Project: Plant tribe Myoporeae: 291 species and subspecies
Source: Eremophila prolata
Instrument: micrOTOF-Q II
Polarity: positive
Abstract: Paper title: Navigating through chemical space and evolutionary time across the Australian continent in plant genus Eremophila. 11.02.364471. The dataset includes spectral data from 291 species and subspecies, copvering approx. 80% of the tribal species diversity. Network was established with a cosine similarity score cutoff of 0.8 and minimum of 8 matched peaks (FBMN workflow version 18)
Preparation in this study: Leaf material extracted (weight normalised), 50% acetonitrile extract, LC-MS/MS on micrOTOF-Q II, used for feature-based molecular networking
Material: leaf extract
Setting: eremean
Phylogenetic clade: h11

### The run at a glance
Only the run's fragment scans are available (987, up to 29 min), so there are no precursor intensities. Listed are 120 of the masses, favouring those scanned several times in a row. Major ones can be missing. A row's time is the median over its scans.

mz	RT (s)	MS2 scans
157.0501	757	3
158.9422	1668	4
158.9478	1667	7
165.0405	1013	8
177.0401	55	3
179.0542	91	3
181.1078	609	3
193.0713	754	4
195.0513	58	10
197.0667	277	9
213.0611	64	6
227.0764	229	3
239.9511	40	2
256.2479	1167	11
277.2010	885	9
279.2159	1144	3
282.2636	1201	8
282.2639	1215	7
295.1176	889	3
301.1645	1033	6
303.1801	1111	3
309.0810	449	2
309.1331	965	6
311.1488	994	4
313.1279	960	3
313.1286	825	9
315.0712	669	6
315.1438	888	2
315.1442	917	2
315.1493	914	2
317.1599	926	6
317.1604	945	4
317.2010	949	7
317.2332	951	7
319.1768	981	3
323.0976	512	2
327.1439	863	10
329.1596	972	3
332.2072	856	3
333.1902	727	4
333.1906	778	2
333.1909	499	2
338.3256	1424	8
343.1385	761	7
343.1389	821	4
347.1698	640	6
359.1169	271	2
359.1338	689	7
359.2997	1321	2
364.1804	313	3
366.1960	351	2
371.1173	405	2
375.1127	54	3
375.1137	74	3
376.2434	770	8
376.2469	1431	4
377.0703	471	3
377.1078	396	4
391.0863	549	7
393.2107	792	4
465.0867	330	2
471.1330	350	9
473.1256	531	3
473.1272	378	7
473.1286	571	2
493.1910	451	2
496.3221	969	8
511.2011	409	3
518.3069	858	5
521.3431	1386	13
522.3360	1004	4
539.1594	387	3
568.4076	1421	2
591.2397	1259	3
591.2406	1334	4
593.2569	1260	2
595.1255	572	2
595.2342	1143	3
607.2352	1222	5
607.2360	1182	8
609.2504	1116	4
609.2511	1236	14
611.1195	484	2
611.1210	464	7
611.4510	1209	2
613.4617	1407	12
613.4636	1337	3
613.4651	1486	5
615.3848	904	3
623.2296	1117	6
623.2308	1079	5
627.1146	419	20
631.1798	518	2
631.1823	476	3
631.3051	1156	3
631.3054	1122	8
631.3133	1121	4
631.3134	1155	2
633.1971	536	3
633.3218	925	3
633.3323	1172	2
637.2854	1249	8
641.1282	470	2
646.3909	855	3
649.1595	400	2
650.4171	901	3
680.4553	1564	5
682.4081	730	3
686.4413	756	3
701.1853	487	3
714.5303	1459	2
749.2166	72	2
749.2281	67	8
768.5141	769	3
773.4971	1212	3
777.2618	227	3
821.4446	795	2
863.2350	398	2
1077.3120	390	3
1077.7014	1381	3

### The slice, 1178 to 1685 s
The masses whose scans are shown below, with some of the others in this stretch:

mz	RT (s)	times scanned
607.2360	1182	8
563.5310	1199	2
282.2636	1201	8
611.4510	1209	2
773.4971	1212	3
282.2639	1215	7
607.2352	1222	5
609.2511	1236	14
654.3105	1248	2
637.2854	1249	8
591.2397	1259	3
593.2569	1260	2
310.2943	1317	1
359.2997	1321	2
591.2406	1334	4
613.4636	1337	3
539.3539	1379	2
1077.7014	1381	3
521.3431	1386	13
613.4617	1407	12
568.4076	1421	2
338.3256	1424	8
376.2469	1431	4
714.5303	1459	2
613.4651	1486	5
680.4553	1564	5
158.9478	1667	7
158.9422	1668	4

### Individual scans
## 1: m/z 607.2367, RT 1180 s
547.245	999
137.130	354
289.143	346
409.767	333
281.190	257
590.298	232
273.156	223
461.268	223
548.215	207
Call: Ion formula probably C28H40NaO13+. A better scan would help confirm this. (p = 0.80)

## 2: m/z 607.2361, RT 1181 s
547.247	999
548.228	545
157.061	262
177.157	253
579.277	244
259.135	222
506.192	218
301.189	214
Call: Ion formula probably C28H40NaO13+. A better scan would help confirm this. (p = 0.80).
Peak formulas, by exact mass:
157.061 C9H10NaO+
259.135 C16H19O3+

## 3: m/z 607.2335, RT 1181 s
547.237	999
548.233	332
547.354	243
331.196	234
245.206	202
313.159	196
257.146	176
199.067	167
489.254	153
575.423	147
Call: Ion formula probably C28H40NaO13+. A better scan would help confirm this.

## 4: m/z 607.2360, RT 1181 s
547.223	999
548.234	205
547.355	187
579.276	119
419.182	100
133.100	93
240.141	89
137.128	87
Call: Ion formula probably C28H40NaO13+. A better scan would help confirm this. (p = 0.82).
Peak formulas, by exact mass:
419.182 C26H27O5+
547.223 C28H35O11+

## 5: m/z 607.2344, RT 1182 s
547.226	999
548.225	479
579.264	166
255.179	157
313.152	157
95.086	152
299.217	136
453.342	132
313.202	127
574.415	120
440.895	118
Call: Ion formula probably C28H40NaO13+. A better scan would help confirm this.

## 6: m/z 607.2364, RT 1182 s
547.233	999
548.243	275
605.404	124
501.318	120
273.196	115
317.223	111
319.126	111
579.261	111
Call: Ion formula probably C28H40NaO13+. A better scan would help confirm this.

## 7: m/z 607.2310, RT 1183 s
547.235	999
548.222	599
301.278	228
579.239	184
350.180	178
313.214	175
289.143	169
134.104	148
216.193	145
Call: Ion formula probably C28H40NaO13+. A better scan would help confirm this.

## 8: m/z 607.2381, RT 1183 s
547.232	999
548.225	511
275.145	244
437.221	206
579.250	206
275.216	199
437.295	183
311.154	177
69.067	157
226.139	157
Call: Ion formula probably C28H40NaO13+. A better scan would help confirm this.

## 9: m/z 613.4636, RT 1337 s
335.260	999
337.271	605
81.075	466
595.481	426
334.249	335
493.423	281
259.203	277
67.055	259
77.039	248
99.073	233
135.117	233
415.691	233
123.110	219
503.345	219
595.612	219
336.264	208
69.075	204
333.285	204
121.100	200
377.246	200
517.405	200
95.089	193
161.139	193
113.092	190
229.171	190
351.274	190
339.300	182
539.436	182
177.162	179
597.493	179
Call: Ion formula probably C35H65O8+. A better scan would help confirm this. (p = 0.71).
Peak formulas, by exact mass:
67.055 C5H7+
77.039 C6H5+
121.100 C9H13+
135.117 C10H15+
177.162 C13H21+
259.203 C18H27O+
335.260 C21H35O3+
337.271 C21H37O3+
351.274 C18H39O6+
493.423 C31H57O4+
517.405 C29H57O7+ (C6H8O lost)
539.436 C32H59O6+ (C3H6O2 lost)
Possible structures for C35H64O8 [M+H]+ (probability):
Annomuricin B, CCCCCCCCCCCCC(O)C1CCC(C(O)CCCC(O)C(O)CCCCCC(O)CC2=CC(C)OC2=O)O1, p=22%
CCCCCCCCCCCCC(O)C1CCC(C(O)CCCCC(O)CCCCCC(O)CC2=CC(C)(O)OC2=O)O1, p=10%
annomuricin-one, CCCCCCCCCCCCC(O)C1CCC(C(O)CCCC(O)C(O)CCCCCC2CC(CC(C)=O)C(=O)O2)O1, p=5%
none of these, p=63%

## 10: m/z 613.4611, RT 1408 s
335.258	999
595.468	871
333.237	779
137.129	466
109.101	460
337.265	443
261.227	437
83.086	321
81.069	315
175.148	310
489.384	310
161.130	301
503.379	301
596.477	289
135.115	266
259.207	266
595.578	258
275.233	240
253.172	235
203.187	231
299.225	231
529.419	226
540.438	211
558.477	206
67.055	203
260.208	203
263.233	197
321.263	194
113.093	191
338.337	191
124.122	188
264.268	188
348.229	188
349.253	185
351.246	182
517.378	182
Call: Ion formula probably C35H65O8+. A better scan would help confirm this.

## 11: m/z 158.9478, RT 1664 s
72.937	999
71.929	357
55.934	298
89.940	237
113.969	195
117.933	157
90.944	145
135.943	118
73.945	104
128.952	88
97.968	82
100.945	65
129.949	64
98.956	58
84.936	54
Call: Reads as inorganic or metal-containing ion. (p = 0.80)

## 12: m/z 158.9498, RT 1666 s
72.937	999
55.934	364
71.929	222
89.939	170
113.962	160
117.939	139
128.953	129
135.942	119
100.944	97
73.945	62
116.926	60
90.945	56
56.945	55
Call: Reads as inorganic or metal-containing ion. (p = 0.80)

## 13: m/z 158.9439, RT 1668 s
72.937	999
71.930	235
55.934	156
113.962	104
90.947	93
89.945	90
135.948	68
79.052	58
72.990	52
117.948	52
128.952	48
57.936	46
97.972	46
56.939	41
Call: Reads as inorganic or metal-containing ion. (p = 0.80)

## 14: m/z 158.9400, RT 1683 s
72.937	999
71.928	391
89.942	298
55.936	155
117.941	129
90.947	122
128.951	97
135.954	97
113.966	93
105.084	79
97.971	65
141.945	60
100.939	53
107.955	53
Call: Reads as inorganic or metal-containing ion. (p = 0.80)

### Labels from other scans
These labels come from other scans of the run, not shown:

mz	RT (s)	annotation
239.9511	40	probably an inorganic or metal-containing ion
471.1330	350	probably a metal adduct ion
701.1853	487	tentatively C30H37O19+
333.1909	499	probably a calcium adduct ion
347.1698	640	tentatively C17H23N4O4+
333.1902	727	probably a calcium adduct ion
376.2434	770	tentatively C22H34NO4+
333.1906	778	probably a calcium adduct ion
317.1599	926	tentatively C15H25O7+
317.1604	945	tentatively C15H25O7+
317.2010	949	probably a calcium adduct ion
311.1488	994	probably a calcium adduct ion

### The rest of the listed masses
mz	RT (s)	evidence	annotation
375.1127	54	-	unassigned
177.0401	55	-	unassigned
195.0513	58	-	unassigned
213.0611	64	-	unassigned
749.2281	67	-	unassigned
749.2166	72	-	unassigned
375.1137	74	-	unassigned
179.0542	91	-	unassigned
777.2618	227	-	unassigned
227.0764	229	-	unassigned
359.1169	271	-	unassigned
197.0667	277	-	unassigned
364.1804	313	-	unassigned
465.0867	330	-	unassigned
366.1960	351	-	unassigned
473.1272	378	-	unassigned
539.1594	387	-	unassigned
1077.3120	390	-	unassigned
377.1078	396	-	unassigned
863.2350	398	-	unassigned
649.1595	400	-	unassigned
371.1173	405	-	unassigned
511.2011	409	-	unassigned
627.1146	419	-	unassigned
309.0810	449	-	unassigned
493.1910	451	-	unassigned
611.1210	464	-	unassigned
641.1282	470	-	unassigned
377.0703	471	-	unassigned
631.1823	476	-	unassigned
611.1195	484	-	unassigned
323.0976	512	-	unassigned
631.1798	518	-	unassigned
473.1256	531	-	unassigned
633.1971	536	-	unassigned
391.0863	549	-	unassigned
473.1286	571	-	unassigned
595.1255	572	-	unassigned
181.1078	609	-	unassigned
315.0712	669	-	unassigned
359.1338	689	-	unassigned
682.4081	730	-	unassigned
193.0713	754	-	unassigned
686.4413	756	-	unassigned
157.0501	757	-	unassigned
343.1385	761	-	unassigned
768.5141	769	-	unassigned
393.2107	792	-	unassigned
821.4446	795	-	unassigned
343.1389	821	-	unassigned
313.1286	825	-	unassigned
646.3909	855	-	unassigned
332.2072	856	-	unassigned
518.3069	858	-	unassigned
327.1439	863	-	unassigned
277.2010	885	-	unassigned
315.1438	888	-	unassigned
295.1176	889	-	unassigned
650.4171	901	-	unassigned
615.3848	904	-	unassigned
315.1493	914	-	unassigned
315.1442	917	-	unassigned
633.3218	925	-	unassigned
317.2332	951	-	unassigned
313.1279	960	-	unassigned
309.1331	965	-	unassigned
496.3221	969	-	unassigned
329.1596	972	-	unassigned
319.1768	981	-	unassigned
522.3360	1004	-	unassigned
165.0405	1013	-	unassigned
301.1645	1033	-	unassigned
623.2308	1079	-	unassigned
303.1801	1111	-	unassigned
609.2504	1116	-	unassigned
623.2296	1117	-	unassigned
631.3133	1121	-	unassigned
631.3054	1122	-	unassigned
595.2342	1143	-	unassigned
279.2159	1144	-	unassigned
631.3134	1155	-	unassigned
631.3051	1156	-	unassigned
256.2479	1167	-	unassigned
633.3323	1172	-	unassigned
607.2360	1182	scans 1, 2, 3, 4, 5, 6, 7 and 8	tentatively C28H40NaO13+
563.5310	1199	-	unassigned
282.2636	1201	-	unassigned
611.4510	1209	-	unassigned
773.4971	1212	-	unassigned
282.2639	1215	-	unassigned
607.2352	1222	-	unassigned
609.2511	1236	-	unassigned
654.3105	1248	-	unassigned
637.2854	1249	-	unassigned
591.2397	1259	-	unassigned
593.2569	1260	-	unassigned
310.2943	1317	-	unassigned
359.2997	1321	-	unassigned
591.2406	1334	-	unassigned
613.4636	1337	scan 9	tentatively C35H65O8+
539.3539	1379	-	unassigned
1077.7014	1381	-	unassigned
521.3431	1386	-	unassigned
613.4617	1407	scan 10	tentatively C35H65O8+
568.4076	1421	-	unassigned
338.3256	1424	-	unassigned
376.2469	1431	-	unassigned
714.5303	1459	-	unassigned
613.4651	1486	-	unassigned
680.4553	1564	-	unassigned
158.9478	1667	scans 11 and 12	probably an inorganic or metal-containing ion
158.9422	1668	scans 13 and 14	probably an inorganic or metal-containing ion